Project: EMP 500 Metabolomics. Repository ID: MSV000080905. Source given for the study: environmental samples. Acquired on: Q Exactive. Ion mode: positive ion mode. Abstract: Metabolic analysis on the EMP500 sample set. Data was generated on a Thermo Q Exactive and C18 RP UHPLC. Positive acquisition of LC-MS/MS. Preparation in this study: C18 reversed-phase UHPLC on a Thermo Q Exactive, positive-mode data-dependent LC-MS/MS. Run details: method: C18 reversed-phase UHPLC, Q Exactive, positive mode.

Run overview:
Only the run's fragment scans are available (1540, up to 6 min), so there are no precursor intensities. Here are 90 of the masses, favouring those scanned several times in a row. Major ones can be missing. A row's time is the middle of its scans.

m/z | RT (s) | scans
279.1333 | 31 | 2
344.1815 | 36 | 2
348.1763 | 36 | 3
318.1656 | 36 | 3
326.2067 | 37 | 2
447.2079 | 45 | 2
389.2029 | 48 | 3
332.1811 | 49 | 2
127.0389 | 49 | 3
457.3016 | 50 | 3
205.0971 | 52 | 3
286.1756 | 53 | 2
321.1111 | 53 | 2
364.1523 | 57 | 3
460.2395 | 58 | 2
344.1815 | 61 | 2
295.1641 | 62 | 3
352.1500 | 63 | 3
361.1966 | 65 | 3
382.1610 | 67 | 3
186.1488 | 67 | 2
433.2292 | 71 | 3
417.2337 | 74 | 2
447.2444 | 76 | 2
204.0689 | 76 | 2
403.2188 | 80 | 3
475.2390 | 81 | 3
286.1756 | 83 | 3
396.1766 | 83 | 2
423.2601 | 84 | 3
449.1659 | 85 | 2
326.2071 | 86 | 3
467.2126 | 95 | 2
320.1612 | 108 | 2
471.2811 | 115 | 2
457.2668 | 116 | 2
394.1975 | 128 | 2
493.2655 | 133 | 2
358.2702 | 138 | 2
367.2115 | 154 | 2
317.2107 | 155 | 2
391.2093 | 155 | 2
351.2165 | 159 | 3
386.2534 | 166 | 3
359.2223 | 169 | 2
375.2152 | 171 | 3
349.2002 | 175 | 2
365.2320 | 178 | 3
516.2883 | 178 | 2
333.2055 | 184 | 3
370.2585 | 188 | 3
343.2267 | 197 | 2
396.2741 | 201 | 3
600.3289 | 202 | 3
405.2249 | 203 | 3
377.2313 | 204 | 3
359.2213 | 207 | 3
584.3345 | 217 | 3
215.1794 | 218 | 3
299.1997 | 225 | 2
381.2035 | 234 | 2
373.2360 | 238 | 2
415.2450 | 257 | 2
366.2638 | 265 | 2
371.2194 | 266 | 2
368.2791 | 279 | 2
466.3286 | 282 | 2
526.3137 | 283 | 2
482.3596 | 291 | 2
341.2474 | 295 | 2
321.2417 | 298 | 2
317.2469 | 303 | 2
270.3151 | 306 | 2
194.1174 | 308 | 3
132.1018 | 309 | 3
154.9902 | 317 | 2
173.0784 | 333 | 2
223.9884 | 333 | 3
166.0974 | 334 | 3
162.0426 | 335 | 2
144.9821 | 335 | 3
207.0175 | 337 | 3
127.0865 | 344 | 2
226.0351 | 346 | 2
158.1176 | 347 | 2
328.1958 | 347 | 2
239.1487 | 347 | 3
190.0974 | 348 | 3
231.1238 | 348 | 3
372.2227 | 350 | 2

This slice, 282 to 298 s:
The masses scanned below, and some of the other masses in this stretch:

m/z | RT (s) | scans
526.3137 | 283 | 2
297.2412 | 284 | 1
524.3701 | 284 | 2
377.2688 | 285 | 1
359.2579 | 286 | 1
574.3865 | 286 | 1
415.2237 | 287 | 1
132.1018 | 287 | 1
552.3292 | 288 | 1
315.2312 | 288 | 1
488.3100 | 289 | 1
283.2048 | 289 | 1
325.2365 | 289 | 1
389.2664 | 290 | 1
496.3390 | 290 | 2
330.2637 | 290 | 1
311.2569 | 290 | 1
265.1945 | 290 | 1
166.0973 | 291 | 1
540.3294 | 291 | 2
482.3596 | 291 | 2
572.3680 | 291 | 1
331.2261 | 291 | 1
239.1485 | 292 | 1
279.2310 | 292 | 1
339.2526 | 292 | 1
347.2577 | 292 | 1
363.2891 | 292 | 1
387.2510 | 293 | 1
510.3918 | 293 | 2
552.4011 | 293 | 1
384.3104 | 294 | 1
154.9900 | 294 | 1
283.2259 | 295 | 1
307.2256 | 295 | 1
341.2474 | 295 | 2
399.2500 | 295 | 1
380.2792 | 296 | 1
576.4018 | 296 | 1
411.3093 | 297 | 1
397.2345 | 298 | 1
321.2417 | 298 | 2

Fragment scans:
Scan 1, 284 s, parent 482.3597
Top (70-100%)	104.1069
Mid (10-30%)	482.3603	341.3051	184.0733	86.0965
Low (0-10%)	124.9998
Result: [M+H]+ of LPC O-16:0, C24H52NO6P; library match, given at the level the spectrum supports. Class: ether lysophosphatidylcholine.
Peak formulas, by exact mass: m/z 86.0965 C5H12N+ | m/z 104.1069 C5H14NO+ | m/z 124.9998 C2H6O4P+ | m/z 184.0733 C5H15NO4P+ | m/z 482.3603 C24H53NO6P+ precursor

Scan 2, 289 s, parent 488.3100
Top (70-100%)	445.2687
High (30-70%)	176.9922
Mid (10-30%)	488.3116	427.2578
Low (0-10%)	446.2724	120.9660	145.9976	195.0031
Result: Likely the lipid LPE O-18:1 (C23H48NO6P, [M+Na]+).
Peak formulas, by exact mass: m/z 145.9976 C2H6NNaO3P+ | m/z 176.9922 C3H7NaO5P+ | m/z 195.0031 C3H9NaO6P+ | m/z 427.2578 C21H41NaO5P+ (loss of C2H7NO) | m/z 445.2687 C21H43NaO6P+ (loss of C2H5N) | m/z 488.3116 C23H48NNaO6P+ precursor

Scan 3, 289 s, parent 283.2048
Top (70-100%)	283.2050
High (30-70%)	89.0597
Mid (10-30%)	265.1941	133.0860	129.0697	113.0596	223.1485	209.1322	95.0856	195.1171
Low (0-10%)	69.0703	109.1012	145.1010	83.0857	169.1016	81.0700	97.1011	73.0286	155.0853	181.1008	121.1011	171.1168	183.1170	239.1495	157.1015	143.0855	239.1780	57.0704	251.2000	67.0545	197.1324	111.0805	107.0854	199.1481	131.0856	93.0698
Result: Composition C20H27O+; not identified further.
Peak formulas, by exact mass: m/z 57.0704 C4H9+ | m/z 67.0545 C5H7+ | m/z 69.0703 C5H9+ | m/z 81.0700 C6H9+ | m/z 83.0857 C6H11+ | m/z 93.0698 C7H9+ | m/z 95.0856 C7H11+ | m/z 97.1011 C7H13+ | m/z 107.0854 C8H11+ | m/z 109.1012 C8H13+ | m/z 111.0805 C7H11O+ | m/z 121.1011 C9H13+ | m/z 129.0697 C10H9+ | m/z 131.0856 C10H11+ | m/z 143.0855 C11H11+ | m/z 145.1010 C11H13+ | m/z 155.0853 C12H11+ | m/z 157.1015 C12H13+ | m/z 169.1016 C13H13+ | m/z 171.1168 C13H15+ | m/z 181.1008 C14H13+ | m/z 183.1170 C14H15+ | m/z 195.1171 C15H15+ (loss of C5H12O) | m/z 197.1324 C15H17+ (loss of C5H10O) | m/z 199.1481 C15H19+ (loss of C5H8O) | m/z 209.1322 C16H17+ (loss of C4H10O) | m/z 223.1485 C17H19+ (loss of C3H8O) | m/z 265.1941 C20H25+ (loss of H2O) | m/z 283.2050 C20H27O+ precursor

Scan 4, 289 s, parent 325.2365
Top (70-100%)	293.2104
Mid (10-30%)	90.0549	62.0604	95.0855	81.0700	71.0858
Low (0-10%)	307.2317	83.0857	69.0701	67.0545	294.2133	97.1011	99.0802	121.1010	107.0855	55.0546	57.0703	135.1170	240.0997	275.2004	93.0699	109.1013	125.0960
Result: A weak lead: FA 18:3;O2 methyl ester, C19H32O4, [M+H]+.
Peak formulas, by exact mass: m/z 55.0546 C4H7+ | m/z 57.0703 C4H9+ | m/z 67.0545 C5H7+ | m/z 69.0701 C5H9+ | m/z 71.0858 C5H11+ | m/z 81.0700 C6H9+ | m/z 83.0857 C6H11+ | m/z 93.0699 C7H9+ | m/z 95.0855 C7H11+ | m/z 97.1011 C7H13+ | m/z 99.0802 C6H11O+ | m/z 107.0855 C8H11+ | m/z 109.1013 C8H13+ | m/z 121.1010 C9H13+ | m/z 125.0960 C8H13O+ | m/z 135.1170 C10H15+ | m/z 275.2004 C18H27O2+ | m/z 293.2104 C18H29O3+ (loss of CH4O)

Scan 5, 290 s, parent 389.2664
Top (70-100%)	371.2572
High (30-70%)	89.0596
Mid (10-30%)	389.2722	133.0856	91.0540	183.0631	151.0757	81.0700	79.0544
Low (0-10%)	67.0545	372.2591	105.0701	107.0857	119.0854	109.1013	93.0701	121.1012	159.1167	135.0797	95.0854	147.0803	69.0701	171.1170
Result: Neutral losses: H2O to 371.2572. Small ions: 159.1167 C12H15+, 121.1012 C9H13+, 119.0854 C9H11+, 109.1013 C8H13+, 107.0857 C8H11+, 105.0701 C8H9+, 93.0701 C7H9+, 91.0540 C7H7+, 89.0596 C4H9O2+, 81.0700 C6H9+, 79.0544 C6H7+, 67.0545 C5H7+. Often a marker: 89.0596 (polyethylene glycol unit); isomers are possible.

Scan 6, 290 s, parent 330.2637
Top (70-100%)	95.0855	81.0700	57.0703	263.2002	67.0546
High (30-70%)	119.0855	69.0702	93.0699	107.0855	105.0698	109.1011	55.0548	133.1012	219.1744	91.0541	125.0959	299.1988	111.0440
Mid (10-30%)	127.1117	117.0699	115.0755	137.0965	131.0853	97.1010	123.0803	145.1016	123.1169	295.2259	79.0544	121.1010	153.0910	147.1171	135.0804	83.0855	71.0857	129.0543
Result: Best ion formula, uncertain: C18H36NO4+.
Peak formulas, by exact mass: m/z 55.0548 C4H7+ | m/z 57.0703 C4H9+ | m/z 67.0546 C5H7+ | m/z 69.0702 C5H9+ | m/z 71.0857 C5H11+ | m/z 79.0544 C6H7+ | m/z 81.0700 C6H9+ | m/z 83.0855 C6H11+ | m/z 91.0541 C7H7+ | m/z 93.0699 C7H9+ | m/z 95.0855 C7H11+ | m/z 97.1010 C7H13+ | m/z 105.0698 C8H9+ | m/z 107.0855 C8H11+ | m/z 109.1011 C8H13+ | m/z 111.0440 C6H7O2+ | m/z 115.0755 C6H11O2+ | m/z 117.0699 C9H9+ | m/z 119.0855 C9H11+ | m/z 121.1010 C9H13+ | m/z 123.0803 C8H11O+ | m/z 123.1169 C9H15+ | m/z 125.0959 C8H13O+ | m/z 127.1117 C8H15O+ | m/z 129.0543 C6H9O3+ | m/z 131.0853 C10H11+ | m/z 133.1012 C10H13+ | m/z 135.0804 C9H11O+ | m/z 137.0965 C9H13O+ | m/z 145.1016 C11H13+ | m/z 147.1171 C11H15+ | m/z 153.0910 C9H13O2+ | m/z 219.1744 C15H23O+ | m/z 263.2002 C17H27O2+ | m/z 295.2259 C18H31O3+ (loss of H2O + NH3)

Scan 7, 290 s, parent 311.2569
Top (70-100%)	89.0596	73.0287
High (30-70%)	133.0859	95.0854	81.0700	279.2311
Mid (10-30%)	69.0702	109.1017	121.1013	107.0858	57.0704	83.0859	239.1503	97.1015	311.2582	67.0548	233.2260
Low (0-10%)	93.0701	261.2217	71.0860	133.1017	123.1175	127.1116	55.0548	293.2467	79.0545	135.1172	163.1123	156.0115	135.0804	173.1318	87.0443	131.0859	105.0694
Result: C19H35O3+; most likely C19H34O3 as [M+H]+. No structure assigned.
Peak formulas, by exact mass: m/z 55.0548 C4H7+ | m/z 57.0704 C4H9+ | m/z 67.0548 C5H7+ | m/z 69.0702 C5H9+ | m/z 71.0860 C5H11+ | m/z 73.0287 C3H5O2+ | m/z 79.0545 C6H7+ | m/z 81.0700 C6H9+ | m/z 83.0859 C6H11+ | m/z 87.0443 C4H7O2+ | m/z 93.0701 C7H9+ | m/z 95.0854 C7H11+ | m/z 97.1015 C7H13+ | m/z 105.0694 C8H9+ | m/z 107.0858 C8H11+ | m/z 109.1017 C8H13+ | m/z 121.1013 C9H13+ | m/z 123.1175 C9H15+ | m/z 127.1116 C8H15O+ | m/z 131.0859 C10H11+ | m/z 133.1017 C10H13+ | m/z 135.0804 C9H11O+ | m/z 135.1172 C10H15+ | m/z 163.1123 C11H15O+ | m/z 233.2260 C17H29+ (loss of C2H6O3) | m/z 261.2217 C18H29O+ | m/z 279.2311 C18H31O2+ (loss of CH4O) | m/z 293.2467 C19H33O2+ (loss of H2O) | m/z 311.2582 C19H35O3+ precursor

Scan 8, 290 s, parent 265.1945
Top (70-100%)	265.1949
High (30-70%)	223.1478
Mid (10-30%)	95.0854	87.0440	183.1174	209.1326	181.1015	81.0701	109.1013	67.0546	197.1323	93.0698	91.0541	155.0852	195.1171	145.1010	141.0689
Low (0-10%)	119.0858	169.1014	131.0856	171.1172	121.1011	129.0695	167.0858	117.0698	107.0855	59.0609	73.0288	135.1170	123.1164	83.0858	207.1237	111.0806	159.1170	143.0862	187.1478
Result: Composition C20H25+; not identified further.
Peak formulas, by exact mass: m/z 67.0546 C5H7+ | m/z 81.0701 C6H9+ | m/z 83.0858 C6H11+ | m/z 91.0541 C7H7+ | m/z 93.0698 C7H9+ | m/z 95.0854 C7H11+ | m/z 107.0855 C8H11+ | m/z 109.1013 C8H13+ | m/z 117.0698 C9H9+ | m/z 119.0858 C9H11+ | m/z 121.1011 C9H13+ | m/z 123.1164 C9H15+ | m/z 129.0695 C10H9+ | m/z 131.0856 C10H11+ | m/z 135.1170 C10H15+ | m/z 141.0689 C11H9+ | m/z 143.0862 C11H11+ | m/z 145.1010 C11H13+ | m/z 155.0852 C12H11+ | m/z 159.1170 C12H15+ | m/z 167.0858 C13H11+ (loss of C7H14) | m/z 169.1014 C13H13+ (loss of C7H12) | m/z 171.1172 C13H15+ (loss of C7H10) | m/z 181.1015 C14H13+ (loss of C6H12) | m/z 183.1174 C14H15+ (loss of C6H10) | m/z 187.1478 C14H19+ (loss of C6H6) | m/z 195.1171 C15H15+ (loss of C5H10) | m/z 197.1323 C15H17+ (loss of C5H8) | m/z 209.1326 C16H17+ (loss of C4H8) | m/z 223.1478 C17H19+ (loss of C3H6) | m/z 265.1949 C20H25+ precursor

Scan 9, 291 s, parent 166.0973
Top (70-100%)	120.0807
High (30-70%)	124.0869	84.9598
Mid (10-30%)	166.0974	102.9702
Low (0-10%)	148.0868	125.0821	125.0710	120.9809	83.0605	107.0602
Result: C8H12N3O+; most likely C8H11N3O as [M+H]+. No structure assigned.

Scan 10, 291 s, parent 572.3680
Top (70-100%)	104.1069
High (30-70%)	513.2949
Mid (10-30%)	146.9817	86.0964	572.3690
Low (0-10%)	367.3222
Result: C28H56NNaO7P+; most likely C28H56NO7P as [M+Na]+. No structure assigned. Likely class: Glycerophospholipids.
Peak formulas, by exact mass: m/z 86.0964 C5H12N+ | m/z 104.1069 C5H14NO+ | m/z 146.9817 C2H5NaO4P+ | m/z 367.3222 C23H43O3+ | m/z 513.2949 C25H47NaO7P+ (loss of C3H9N) | m/z 572.3690 C28H56NNaO7P+ precursor

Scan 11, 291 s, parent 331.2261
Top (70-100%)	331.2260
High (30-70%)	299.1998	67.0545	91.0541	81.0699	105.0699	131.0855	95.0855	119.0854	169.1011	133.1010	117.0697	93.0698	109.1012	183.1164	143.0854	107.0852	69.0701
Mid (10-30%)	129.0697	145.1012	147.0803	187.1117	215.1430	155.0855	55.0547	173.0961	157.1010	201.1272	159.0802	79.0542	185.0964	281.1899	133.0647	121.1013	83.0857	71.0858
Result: Composition C21H31O3+; not identified further.
Ranked candidates for C21H32O4 [M+H-H2O]+: 0.06 Prostaglandin A2 methyl ester, CCCCCC(O)C=CC1C=CC(=O)C1CC=CCCCC(=O)OC | 0.04 CCCCCCC=CC1(O)C=CC(=O)C1=CCCCCCC(=O)OC | 0.90 not listed
Peak formulas, by exact mass: m/z 55.0547 C4H7+ | m/z 67.0545 C5H7+ | m/z 69.0701 C5H9+ | m/z 71.0858 C5H11+ | m/z 79.0542 C6H7+ | m/z 81.0699 C6H9+ | m/z 83.0857 C6H11+ | m/z 91.0541 C7H7+ | m/z 93.0698 C7H9+ | m/z 95.0855 C7H11+ | m/z 105.0699 C8H9+ | m/z 107.0852 C8H11+ | m/z 109.1012 C8H13+ | m/z 117.0697 C9H9+ | m/z 119.0854 C9H11+ | m/z 121.1013 C9H13+ | m/z 129.0697 C10H9+ | m/z 131.0855 C10H11+ | m/z 133.0647 C9H9O+ | m/z 133.1010 C10H13+ | m/z 143.0854 C11H11+ | m/z 145.1012 C11H13+ | m/z 147.0803 C10H11O+ | m/z 155.0855 C12H11+ | m/z 157.1010 C12H13+ | m/z 159.0802 C11H11O+ | m/z 169.1011 C13H13+ | m/z 173.0961 C12H13O+ | m/z 183.1164 C14H15+ | m/z 185.0964 C13H13O+ | m/z 187.1117 C13H15O+ | m/z 201.1272 C14H17O+ | m/z 215.1430 C15H19O+ | m/z 281.1899 C20H25O+ | m/z 299.1998 C20H27O2+ (loss of CH4O) | m/z 331.2260 C21H31O3+ precursor

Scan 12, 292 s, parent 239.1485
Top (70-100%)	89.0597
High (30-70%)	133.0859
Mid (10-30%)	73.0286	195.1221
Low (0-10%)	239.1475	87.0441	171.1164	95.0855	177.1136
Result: Likely pentaethylene glycol, OCCOCCOCCOCCOCCO (C10H22O6, [M+H]+). Likely class: Organooxygen compounds.
Ranked candidates for C10H22O6 [M+H]+: 0.86 pentaethylene glycol, OCCOCCOCCOCCOCCO | 0.14 not listed
Peak formulas, by exact mass: m/z 73.0286 C3H5O2+ | m/z 87.0441 C4H7O2+ | m/z 89.0597 C4H9O2+ (piece *CCOCCO) | m/z 95.0855 C7H11+ | m/z 133.0859 C6H13O3+ (piece *CCOCCOCCO) | m/z 195.1221 C8H19O5+ (loss of C2H4O) | m/z 239.1475 C10H23O6+ precursor

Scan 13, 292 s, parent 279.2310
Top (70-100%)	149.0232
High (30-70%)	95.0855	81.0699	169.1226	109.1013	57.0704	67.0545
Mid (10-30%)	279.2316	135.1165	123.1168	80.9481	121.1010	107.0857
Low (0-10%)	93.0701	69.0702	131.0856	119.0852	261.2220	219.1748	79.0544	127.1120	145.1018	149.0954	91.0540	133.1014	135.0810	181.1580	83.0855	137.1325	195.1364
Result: Composition C18H31O2+; not identified further. Likely class: Fatty Acyls.
Peak formulas, by exact mass: m/z 57.0704 C4H9+ | m/z 67.0545 C5H7+ | m/z 69.0702 C5H9+ | m/z 79.0544 C6H7+ | m/z 81.0699 C6H9+ | m/z 83.0855 C6H11+ | m/z 91.0540 C7H7+ | m/z 93.0701 C7H9+ | m/z 95.0855 C7H11+ | m/z 107.0857 C8H11+ | m/z 109.1013 C8H13+ | m/z 119.0852 C9H11+ | m/z 121.1010 C9H13+ | m/z 123.1168 C9H15+ | m/z 127.1120 C8H15O+ | m/z 131.0856 C10H11+ | m/z 133.1014 C10H13+ | m/z 135.0810 C9H11O+ | m/z 135.1165 C10H15+ | m/z 137.1325 C10H17+ | m/z 145.1018 C11H13+ | m/z 149.0954 C10H13O+ | m/z 169.1226 C10H17O2+ | m/z 181.1580 C12H21O+ (loss of C6H10O) | m/z 219.1748 C15H23O+ (loss of C3H8O) | m/z 261.2220 C18H29O+ (loss of H2O) | m/z 279.2316 C18H31O2+ precursor

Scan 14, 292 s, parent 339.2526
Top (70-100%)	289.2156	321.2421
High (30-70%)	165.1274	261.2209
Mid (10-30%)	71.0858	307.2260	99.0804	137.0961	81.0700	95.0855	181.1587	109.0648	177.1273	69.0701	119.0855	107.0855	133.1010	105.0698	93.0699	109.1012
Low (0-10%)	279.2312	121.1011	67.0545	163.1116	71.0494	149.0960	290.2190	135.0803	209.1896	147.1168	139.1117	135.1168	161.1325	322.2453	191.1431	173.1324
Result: C20H35O4+; most likely C20H34O4 as [M+H]+. No structure assigned.
Peak formulas, by exact mass: m/z 67.0545 C5H7+ | m/z 69.0701 C5H9+ | m/z 71.0494 C4H7O+ | m/z 71.0858 C5H11+ | m/z 81.0700 C6H9+ | m/z 93.0699 C7H9+ | m/z 95.0855 C7H11+ | m/z 99.0804 C6H11O+ | m/z 105.0698 C8H9+ | m/z 107.0855 C8H11+ | m/z 109.0648 C7H9O+ | m/z 109.1012 C8H13+ | m/z 119.0855 C9H11+ | m/z 121.1011 C9H13+ | m/z 133.1010 C10H13+ | m/z 135.0803 C9H11O+ | m/z 135.1168 C10H15+ | m/z 137.0961 C9H13O+ | m/z 139.1117 C9H15O+ | m/z 147.1168 C11H15+ | m/z 149.0960 C10H13O+ | m/z 161.1325 C12H17+ | m/z 163.1116 C11H15O+ | m/z 165.1274 C11H17O+ | m/z 173.1324 C13H17+ | m/z 177.1273 C12H17O+ | m/z 181.1587 C12H21O+ | m/z 191.1431 C13H19O+ | m/z 209.1896 C14H25O+ | m/z 261.2209 C18H29O+ (loss of C2H6O3) | m/z 279.2312 C18H31O2+ (loss of C2H4O2) | m/z 289.2156 C19H29O2+ | m/z 307.2260 C19H31O3+ (loss of CH4O) | m/z 321.2421 C20H33O3+ (loss of H2O)

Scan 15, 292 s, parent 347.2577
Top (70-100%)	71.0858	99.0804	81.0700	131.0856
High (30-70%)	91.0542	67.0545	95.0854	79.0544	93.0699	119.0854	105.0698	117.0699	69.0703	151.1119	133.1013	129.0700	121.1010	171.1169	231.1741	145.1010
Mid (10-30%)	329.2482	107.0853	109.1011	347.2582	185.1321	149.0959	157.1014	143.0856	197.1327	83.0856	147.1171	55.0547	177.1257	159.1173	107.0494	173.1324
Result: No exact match. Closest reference: 7-ethenyl-1,4a,7-trimethyl-6-oxo-2,3,4,8,8a,9,10,10a-octahydrophenanthrene-1-carboxylic acid, C=CC1(C)CC2CCC3C(C)(C(=O)O)CCCC3(C)C2=CC1=O ([M+H]+ 317.2111), shifted by +30.0470 (+C2H6). So [M+H]+ of C22H34O3. The scaffold is a hypothesis.
Peak formulas, by exact mass: m/z 55.0547 C4H7+ | m/z 67.0545 C5H7+ | m/z 69.0703 C5H9+ | m/z 79.0544 C6H7+ | m/z 81.0700 C6H9+ | m/z 91.0542 C7H7+ | m/z 93.0699 C7H9+ | m/z 95.0854 C7H11+ | m/z 99.0804 C6H11O+ | m/z 105.0698 C8H9+ | m/z 107.0494 C7H7O+ | m/z 107.0853 C8H11+ | m/z 109.1011 C8H13+ | m/z 117.0699 C9H9+ | m/z 119.0854 C9H11+ | m/z 121.1010 C9H13+ | m/z 129.0700 C10H9+ | m/z 131.0856 C10H11+ | m/z 133.1013 C10H13+ | m/z 143.0856 C11H11+ | m/z 145.1010 C11H13+ | m/z 147.1171 C11H15+ | m/z 149.0959 C10H13O+ | m/z 151.1119 C10H15O+ | m/z 157.1014 C12H13+ | m/z 159.1173 C12H15+ | m/z 171.1169 C13H15+ | m/z 173.1324 C13H17+ | m/z 185.1321 C14H17+ | m/z 347.2582 C22H35O3+ precursor

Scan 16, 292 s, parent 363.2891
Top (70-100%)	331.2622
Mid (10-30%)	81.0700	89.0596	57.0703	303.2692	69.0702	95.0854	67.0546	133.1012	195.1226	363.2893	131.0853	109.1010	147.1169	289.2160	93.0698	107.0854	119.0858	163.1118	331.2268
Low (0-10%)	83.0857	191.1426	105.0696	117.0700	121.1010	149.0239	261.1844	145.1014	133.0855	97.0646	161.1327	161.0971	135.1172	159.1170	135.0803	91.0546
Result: Composition C23H39O3+; not identified further.
Peak formulas, by exact mass: m/z 57.0703 C4H9+ | m/z 67.0546 C5H7+ | m/z 69.0702 C5H9+ | m/z 81.0700 C6H9+ | m/z 83.0857 C6H11+ | m/z 91.0546 C7H7+ | m/z 93.0698 C7H9+ | m/z 95.0854 C7H11+ | m/z 97.0646 C6H9O+ | m/z 105.0696 C8H9+ | m/z 107.0854 C8H11+ | m/z 109.1010 C8H13+ | m/z 117.0700 C9H9+ | m/z 119.0858 C9H11+ | m/z 121.1010 C9H13+ | m/z 131.0853 C10H11+ | m/z 133.1012 C10H13+ | m/z 135.0803 C9H11O+ | m/z 135.1172 C10H15+ | m/z 145.1014 C11H13+ | m/z 147.1169 C11H15+ | m/z 159.1170 C12H15+ | m/z 161.1327 C12H17+ | m/z 163.1118 C11H15O+ | m/z 191.1426 C13H19O+ | m/z 261.1844 C17H25O2+ | m/z 289.2160 C19H29O2+ (loss of C4H10O) | m/z 303.2692 C21H35O+ (loss of C2H4O2) | m/z 331.2622 C22H35O2+ (loss of CH4O) | m/z 363.2893 C23H39O3+ precursor

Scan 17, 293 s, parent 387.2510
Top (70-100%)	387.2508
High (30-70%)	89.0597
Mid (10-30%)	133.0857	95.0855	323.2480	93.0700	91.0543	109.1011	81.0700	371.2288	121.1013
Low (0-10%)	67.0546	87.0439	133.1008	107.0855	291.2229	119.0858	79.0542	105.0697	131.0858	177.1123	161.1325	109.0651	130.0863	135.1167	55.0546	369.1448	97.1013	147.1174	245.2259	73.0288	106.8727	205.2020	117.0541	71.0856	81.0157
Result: Best ion formula, uncertain: C24H35O4+. This scan alone may not settle the call.
Peak formulas, by exact mass: m/z 55.0546 C4H7+ | m/z 67.0546 C5H7+ | m/z 71.0856 C5H11+ | m/z 73.0288 C3H5O2+ | m/z 79.0542 C6H7+ | m/z 81.0700 C6H9+ | m/z 87.0439 C4H7O2+ | m/z 91.0543 C7H7+ | m/z 93.0700 C7H9+ | m/z 95.0855 C7H11+ | m/z 97.1013 C7H13+ | m/z 105.0697 C8H9+ | m/z 107.0855 C8H11+ | m/z 109.0651 C7H9O+ | m/z 109.1011 C8H13+ | m/z 117.0541 C5H9O3+ | m/z 119.0858 C9H11+ | m/z 121.1013 C9H13+ | m/z 131.0858 C10H11+ | m/z 133.1008 C10H13+ | m/z 135.1167 C10H15+ | m/z 147.1174 C11H15+ | m/z 161.1325 C12H17+ | m/z 245.2259 C18H29+ | m/z 387.2508 C24H35O4+ precursor

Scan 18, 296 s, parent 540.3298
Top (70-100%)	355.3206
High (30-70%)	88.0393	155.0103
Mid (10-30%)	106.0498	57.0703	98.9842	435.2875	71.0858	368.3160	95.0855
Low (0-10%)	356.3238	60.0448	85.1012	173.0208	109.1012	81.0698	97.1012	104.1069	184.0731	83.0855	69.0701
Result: A weak lead: LPS 19:0, C25H50NO9P, [M+H]+.
Peak formulas, by exact mass: m/z 57.0703 C4H9+ | m/z 60.0448 C2H6NO+ | m/z 69.0701 C5H9+ | m/z 71.0858 C5H11+ | m/z 81.0698 C6H9+ | m/z 83.0855 C6H11+ | m/z 85.1012 C6H13+ | m/z 88.0393 C3H6NO2+ | m/z 95.0855 C7H11+ | m/z 97.1012 C7H13+ | m/z 98.9842 H4O4P+ | m/z 104.1069 C5H14NO+ | m/z 106.0498 C3H8NO3+ | m/z 109.1012 C8H13+ | m/z 155.0103 C3H8O5P+ | m/z 173.0208 C3H10O6P+ | m/z 184.0731 C5H15NO4P+ | m/z 355.3206 C22H43O3+ | m/z 368.3160 C22H42NO3+ | m/z 435.2875 C22H44O6P+

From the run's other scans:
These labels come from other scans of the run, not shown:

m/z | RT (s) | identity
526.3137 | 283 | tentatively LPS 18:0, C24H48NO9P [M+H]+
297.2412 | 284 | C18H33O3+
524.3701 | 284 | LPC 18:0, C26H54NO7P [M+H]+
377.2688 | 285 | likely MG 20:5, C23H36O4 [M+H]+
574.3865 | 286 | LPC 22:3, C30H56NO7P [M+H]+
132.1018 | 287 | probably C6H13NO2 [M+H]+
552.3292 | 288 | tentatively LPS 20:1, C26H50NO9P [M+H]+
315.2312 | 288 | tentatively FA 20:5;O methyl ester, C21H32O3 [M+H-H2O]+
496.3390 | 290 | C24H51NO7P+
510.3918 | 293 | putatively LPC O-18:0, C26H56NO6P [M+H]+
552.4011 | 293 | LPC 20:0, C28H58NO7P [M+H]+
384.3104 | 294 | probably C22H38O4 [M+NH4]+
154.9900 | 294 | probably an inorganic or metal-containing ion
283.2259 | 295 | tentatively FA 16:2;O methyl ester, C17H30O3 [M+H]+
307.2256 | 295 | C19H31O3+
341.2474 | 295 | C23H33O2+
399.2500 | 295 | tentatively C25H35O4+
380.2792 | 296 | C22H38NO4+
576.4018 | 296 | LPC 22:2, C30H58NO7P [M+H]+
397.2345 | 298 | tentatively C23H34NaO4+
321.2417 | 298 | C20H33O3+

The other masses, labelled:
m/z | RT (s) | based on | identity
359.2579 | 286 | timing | probably [M+H-H2O]+ of the molecule that gives 377.2688 (likely MG 20:5)
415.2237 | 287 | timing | probably [M+K]+ of the molecule that gives 377.2688 (likely MG 20:5)
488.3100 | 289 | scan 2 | likely LPE O-18:1, C23H48NO6P [M+Na]+
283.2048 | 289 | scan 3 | C20H27O+
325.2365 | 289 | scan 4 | tentatively FA 18:3;O2 methyl ester, C19H32O4 [M+H]+
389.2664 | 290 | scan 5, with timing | probably [M+Na]+ of the molecule that gives 384.3104 (C22H38O4)
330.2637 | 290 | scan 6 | tentatively C18H36NO4+
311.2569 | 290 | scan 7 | probably C19H34O3 [M+H]+
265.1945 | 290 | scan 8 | C20H25+
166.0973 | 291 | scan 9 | probably C8H11N3O [M+H]+
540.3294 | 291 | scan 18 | tentatively LPS 19:0, C25H50NO9P [M+H]+
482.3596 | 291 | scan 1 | putatively LPC O-16:0, C24H52NO6P [M+H]+
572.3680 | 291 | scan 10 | probably C28H56NO7P [M+Na]+
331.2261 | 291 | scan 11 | C21H31O3+
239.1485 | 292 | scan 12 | likely pentaethylene glycol, C10H22O6 [M+H]+, usually a lab contaminant
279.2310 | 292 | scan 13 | C18H31O2+
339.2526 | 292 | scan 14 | probably C20H34O4 [M+H]+
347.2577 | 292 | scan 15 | probably C22H34O3 [M+H]+
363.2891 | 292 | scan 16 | C23H39O3+
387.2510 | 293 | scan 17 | tentatively C24H35O4+
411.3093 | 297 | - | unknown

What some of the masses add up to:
- At 285 s, 3 masses probably come from one molecule, likely MG 20:5 (C23H36O4): 377.2688 [M+H]+, 415.2237 [M+K]+ and 359.2579 [M+H-H2O]+.
- At 294 s, 2 masses probably come from one molecule, C22H38O4: 384.3104 [M+NH4]+ and 389.2664 [M+Na]+.